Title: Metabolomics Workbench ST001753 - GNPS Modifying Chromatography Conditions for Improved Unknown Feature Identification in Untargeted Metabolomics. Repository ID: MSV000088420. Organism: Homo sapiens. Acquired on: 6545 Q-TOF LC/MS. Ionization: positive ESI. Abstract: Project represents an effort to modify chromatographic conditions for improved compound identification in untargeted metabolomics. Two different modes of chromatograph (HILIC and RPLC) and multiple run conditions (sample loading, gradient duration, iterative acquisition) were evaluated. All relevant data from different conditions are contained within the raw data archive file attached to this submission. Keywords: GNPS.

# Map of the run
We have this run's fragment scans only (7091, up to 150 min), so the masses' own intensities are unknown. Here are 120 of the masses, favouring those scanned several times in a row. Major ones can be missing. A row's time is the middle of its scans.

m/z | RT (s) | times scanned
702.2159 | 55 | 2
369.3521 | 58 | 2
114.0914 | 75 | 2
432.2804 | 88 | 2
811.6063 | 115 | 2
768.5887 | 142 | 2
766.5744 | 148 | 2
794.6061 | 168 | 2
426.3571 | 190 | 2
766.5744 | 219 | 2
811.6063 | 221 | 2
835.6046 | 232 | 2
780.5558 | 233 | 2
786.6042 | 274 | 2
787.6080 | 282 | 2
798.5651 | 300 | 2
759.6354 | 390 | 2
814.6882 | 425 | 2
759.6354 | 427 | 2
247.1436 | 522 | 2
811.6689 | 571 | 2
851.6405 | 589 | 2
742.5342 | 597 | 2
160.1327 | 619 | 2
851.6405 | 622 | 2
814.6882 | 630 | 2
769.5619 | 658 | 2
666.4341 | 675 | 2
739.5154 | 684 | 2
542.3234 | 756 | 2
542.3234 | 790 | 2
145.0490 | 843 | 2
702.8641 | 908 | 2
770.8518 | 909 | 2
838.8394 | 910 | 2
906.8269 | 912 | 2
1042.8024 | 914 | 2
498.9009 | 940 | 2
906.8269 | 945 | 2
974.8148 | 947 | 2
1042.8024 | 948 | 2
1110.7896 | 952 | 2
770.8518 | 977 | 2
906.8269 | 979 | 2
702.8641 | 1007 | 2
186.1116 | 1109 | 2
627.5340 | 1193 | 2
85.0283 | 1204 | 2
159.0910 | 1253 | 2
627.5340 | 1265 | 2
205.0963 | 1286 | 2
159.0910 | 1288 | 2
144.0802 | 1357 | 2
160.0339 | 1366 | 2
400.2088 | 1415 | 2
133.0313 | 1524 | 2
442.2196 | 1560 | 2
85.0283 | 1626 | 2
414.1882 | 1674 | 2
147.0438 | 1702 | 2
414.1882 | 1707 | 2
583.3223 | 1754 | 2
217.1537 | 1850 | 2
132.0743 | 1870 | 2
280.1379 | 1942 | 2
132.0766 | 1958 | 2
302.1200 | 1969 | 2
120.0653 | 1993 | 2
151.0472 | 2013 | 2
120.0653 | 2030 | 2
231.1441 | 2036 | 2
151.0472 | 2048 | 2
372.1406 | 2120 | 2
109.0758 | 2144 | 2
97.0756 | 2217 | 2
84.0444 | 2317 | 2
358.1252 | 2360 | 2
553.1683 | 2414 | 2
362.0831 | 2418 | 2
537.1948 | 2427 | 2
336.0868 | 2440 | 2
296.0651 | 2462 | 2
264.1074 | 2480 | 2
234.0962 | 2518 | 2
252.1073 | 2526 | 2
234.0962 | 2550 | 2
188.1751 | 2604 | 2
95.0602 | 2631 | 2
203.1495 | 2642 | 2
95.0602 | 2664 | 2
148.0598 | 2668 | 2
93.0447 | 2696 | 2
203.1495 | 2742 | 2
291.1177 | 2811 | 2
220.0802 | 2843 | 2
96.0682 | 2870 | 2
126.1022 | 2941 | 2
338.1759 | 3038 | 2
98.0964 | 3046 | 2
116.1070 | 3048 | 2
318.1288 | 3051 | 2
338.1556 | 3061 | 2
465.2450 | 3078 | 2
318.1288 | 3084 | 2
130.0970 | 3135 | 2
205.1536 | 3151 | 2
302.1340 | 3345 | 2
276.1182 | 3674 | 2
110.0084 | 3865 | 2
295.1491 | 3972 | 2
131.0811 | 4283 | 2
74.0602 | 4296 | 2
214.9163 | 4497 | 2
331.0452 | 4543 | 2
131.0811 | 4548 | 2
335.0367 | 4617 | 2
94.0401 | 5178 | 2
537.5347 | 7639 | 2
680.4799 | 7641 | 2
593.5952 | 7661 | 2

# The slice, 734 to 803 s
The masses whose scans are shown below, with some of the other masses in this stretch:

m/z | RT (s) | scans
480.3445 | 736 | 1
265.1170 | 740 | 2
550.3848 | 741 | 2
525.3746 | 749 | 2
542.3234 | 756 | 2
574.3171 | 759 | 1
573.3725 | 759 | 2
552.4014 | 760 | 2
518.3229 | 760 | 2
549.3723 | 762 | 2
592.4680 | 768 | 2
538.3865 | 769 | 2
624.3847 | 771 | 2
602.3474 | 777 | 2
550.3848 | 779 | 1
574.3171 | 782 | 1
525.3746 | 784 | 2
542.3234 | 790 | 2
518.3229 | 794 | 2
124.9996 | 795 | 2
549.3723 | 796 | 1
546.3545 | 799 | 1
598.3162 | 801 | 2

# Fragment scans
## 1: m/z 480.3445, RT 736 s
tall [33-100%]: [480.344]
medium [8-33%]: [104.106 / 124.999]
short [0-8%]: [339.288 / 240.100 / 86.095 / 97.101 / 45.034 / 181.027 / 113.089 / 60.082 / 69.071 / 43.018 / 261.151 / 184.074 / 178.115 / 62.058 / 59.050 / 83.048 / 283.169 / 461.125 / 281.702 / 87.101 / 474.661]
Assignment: A weak lead: LPC O-16:1, C24H50NO6P, [M+H]+. Estimated probability 0.53.
Assigned peaks:
  43.018 C2H3O+
  45.034 C2H5O+
  59.050 C3H7O+
  60.082 C3H10N+
  97.101 C7H13+
  104.106 C5H14NO+
  124.999 C2H6O4P+
  181.027 C5H10O5P+
  184.074 C5H15NO4P+
  283.169 C12H28O5P+
  339.288 C21H39O3+
  480.344 C24H51NO6P+ precursor

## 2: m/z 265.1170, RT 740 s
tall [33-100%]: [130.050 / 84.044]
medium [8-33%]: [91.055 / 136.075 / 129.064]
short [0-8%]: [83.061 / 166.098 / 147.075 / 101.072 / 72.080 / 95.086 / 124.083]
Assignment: Phenylacetylglutamine, C13H16N2O4, [M+H]+, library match (level 2). SMILES NC(=O)CCC(NC(=O)Cc1ccccc1)C(=O)O. (Organic acids and derivatives / Carboxylic acids and derivatives).
Assigned peaks:
  83.061 C4H7N2+
  84.044 C4H6NO+
  91.055 C7H7+ benzyl/tropylium
  130.050 C5H8NO3+ from *C(CCC(N)=O)C(=O)O
  136.075 C8H10NO+ from *NC(=O)Cc1ccccc1
  147.075 C5H11N2O3+ from *NC(CCC(N)=O)C(=O)O

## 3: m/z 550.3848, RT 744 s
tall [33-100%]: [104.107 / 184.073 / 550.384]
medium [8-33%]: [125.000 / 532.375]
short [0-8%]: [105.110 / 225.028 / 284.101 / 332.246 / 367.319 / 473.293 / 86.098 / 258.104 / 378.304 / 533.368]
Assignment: [M+H]+ of LPC 20:1, C28H56NO7P (rule-based lipid annotation).
Assigned peaks:
  104.107 C5H14NO+
  125.000 C2H6O4P+
  184.073 C5H15NO4P+
  532.375 C28H55NO6P+ (H2O lost)
  550.384 C28H57NO7P+ precursor

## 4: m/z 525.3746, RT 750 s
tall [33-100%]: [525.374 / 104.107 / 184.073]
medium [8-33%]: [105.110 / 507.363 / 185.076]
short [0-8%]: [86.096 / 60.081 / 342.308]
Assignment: Composition C26H55NO7P+; not identified further. Estimated probability 0.95. Likely class: Glycerophospholipids. The selected precursor is its M+1 isotope peak.

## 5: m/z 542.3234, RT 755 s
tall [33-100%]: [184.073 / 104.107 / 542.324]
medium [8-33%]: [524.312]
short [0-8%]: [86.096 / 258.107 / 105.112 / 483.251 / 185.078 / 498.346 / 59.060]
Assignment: Lipid LPC 20:5 (C28H48NO7P, [M+H]+), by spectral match.
Assigned peaks:
  86.096 C5H12N+
  104.107 C5H14NO+
  184.073 C5H15NO4P+
  524.312 C28H47NO6P+ (H2O lost)
  542.324 C28H49NO7P+ precursor

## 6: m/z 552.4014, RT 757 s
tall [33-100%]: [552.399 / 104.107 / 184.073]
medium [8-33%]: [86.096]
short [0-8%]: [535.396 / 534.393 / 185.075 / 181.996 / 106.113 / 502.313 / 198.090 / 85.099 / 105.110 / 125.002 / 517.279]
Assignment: [M+H]+ of LPC 20:0, C28H58NO7P (rule-based lipid annotation). Branching and the place of the chain on the backbone are not determined.
Assigned peaks:
  86.096 C5H12N+
  104.107 C5H14NO+
  184.073 C5H15NO4P+
  534.393 C28H57NO6P+ (H2O lost)
  552.399 C28H59NO7P+ precursor

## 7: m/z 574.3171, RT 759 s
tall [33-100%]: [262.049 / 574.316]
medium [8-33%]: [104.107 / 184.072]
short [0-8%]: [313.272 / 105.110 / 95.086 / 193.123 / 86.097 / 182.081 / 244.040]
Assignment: Small ions: 104.107 C5H14NO+. Commonly read as 104.107 (choline), though other structures fit. Tentative formulas, best first: C28H49NO9P+ 0.27. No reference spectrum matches.

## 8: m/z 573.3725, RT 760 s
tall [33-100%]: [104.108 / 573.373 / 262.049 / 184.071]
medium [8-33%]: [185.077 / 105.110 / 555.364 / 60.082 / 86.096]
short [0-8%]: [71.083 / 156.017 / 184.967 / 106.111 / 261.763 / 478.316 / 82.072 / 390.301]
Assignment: Small ions: 104.108 C5H14NO+, 86.096 C5H12N+. Commonly read as 104.108 (choline), though other structures fit. No formula scored well. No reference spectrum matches.

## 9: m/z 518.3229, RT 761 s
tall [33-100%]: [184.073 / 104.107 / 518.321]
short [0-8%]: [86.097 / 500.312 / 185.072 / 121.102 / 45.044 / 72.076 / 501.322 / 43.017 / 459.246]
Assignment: Ion C26H49NO7P+, likely [M+H]+ of C26H48NO7P; structure open. Estimated probability 0.89. Likely class: Glycerophospholipids.
Assigned peaks:
  86.097 C5H12N+
  104.107 C5H14NO+
  184.073 C5H15NO4P+
  500.312 C26H47NO6P+ (H2O lost)
  518.321 C26H49NO7P+ precursor

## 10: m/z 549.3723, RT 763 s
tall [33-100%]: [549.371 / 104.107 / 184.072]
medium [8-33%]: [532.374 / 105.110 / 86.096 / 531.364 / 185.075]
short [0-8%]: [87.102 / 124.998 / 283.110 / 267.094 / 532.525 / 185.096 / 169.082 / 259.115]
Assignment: Mass differences fit H2O to 531.364. Small ions: 104.107 C5H14NO+, 86.096 C5H12N+. Commonly read as 104.107 (choline), though other structures fit. No formula scored well. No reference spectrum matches.

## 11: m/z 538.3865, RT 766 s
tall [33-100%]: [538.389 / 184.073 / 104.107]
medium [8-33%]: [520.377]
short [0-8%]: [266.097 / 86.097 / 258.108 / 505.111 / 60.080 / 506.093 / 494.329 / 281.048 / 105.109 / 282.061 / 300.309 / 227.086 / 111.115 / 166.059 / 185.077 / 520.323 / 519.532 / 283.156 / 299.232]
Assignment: Fragments are those of a lysophosphatidylcholine. Mass fits LPC 19:0, C27H56NO7P, as [M+H]+. The spectrum gives chain length, not branching or attachment site.
Assigned peaks:
  60.080 C3H10N+
  86.097 C5H12N+
  104.107 C5H14NO+
  184.073 C5H15NO4P+
  258.108 C8H21NO6P+
  520.377 C27H55NO6P+ (H2O lost)
  538.389 C27H57NO7P+ precursor

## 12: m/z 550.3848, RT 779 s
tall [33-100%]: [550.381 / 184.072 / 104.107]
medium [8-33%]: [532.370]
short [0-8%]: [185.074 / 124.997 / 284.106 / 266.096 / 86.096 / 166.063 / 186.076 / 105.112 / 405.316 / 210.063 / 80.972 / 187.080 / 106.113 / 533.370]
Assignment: LPC 20:1, C28H56NO7P, [M+H]+; lysophosphatidylcholine by its class-specific fragments.
Assigned peaks:
  86.096 C5H12N+
  104.107 C5H14NO+
  166.063 C5H13NO3P+
  184.072 C5H15NO4P+
  550.381 C28H57NO7P+ precursor

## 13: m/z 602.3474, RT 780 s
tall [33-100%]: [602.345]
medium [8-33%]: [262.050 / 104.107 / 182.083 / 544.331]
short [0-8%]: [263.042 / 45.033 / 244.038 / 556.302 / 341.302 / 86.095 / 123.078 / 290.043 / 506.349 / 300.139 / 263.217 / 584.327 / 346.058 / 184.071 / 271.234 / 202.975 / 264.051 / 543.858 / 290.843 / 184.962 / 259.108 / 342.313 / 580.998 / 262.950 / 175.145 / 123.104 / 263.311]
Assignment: Small ions: 104.107 C5H14NO+, 86.095 C5H12N+, 45.033 C2H5O+. Commonly read as 104.107 (choline), though other structures fit. No formula scored well. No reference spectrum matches.

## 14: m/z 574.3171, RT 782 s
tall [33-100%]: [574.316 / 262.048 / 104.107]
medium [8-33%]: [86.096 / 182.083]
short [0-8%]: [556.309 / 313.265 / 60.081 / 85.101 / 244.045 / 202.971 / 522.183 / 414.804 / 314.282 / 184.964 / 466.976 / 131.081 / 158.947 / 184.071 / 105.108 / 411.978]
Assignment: Mass differences fit H2O to 556.309. Small ions: 104.107 C5H14NO+, 86.096 C5H12N+, 85.101 C6H13+, 60.081 C3H10N+. Commonly read as 104.107 (choline), though other structures fit. No formula scored well. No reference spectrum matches.

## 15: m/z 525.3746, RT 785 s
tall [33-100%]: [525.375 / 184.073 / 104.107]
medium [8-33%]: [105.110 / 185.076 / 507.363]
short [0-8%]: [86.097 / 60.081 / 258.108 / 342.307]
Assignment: Mass differences fit H2O to 507.363. Small ions: 104.107 C5H14NO+, 86.097 C5H12N+. Commonly read as 104.107 (choline), though other structures fit. No formula scored well. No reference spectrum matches.

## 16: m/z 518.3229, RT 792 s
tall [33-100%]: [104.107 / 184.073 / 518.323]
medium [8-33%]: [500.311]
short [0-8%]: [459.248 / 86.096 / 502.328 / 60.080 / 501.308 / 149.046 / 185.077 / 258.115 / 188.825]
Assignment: Ion C26H49NO7P+, likely [M+H]+ of C26H48NO7P; structure open. Estimated probability 0.89.
Assigned peaks:
  60.080 C3H10N+
  86.096 C5H12N+
  104.107 C5H14NO+
  184.073 C5H15NO4P+
  459.248 C23H40O7P+ (C3H9N lost)
  500.311 C26H47NO6P+ (H2O lost)
  518.323 C26H49NO7P+ precursor

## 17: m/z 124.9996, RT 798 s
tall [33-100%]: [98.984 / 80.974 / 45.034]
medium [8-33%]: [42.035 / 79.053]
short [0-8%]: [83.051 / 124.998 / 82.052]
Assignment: Ion C2H6O4P+, likely [M+H]+ of C2H5O4P; structure open. Estimated probability 0.74.
Assigned peaks:
  45.034 C2H5O+ (HPO3 lost)
  80.974 H2O3P+ (C2H4O lost)
  98.984 H4O4P+ (C2H2 lost)
Structure candidates, most likely first:
  O=P1(O)OCCO1 as [M+H]+ 0.22
  2-Hydroxyethyl phosphate, O=P(O)(O)OCCO as [M+H-H2O]+ 0.08
  not listed 0.70

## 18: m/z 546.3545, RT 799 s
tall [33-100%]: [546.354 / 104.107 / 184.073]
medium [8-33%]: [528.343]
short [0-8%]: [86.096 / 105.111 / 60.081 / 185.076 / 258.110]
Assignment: Fragments are those of a lysophosphatidylcholine. Mass fits LPC 20:3, C28H52NO7P, as [M+H]+.
Assigned peaks:
  86.096 C5H12N+
  104.107 C5H14NO+
  184.073 C5H15NO4P+
  528.343 C28H51NO6P+ (H2O lost)
  546.354 C28H53NO7P+ precursor

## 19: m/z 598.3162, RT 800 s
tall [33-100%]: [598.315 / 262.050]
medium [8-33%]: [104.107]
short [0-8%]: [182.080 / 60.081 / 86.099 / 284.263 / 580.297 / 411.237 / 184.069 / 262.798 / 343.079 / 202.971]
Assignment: Small ions: 104.107 C5H14NO+, 60.081 C3H10N+. Commonly read as 104.107 (choline), though other structures fit. No formula scored well. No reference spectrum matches.

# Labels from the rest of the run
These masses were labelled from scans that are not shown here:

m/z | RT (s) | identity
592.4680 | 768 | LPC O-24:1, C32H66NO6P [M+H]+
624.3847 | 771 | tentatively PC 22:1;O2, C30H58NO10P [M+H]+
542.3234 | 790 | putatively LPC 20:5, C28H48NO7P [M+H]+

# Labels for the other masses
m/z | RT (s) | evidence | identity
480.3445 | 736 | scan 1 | tentatively LPC O-16:1, C24H50NO6P [M+H]+
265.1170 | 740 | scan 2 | putatively Phenylacetylglutamine, C13H16N2O4 [M+H]+
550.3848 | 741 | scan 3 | LPC 20:1, C28H56NO7P [M+H]+
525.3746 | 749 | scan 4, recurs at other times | perhaps an isotope peak of C26H55NO7P+ (perhaps background, or a peak's tail)
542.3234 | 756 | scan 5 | putatively LPC 20:5, C28H48NO7P [M+H]+
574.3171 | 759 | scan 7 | unassigned
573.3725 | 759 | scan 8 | unassigned
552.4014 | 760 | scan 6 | LPC 20:0, C28H58NO7P [M+H]+
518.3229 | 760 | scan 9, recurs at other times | probably C26H48NO7P [M+H]+ (perhaps background, or a peak's tail)
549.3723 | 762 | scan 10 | unassigned
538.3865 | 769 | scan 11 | LPC 19:0, C27H56NO7P [M+H]+
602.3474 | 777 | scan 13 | unassigned
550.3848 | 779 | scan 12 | LPC 20:1, C28H56NO7P [M+H]+
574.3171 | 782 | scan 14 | unassigned
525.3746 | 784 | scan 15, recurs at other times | unassigned (perhaps background, or a peak's tail)
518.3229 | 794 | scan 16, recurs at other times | probably C26H48NO7P [M+H]+ (perhaps background, or a peak's tail)
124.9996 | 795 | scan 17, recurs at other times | probably C2H5O4P [M+H]+ (perhaps background, or a peak's tail)
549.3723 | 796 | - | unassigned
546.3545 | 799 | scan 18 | LPC 20:3, C28H52NO7P [M+H]+
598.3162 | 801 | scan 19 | unassigned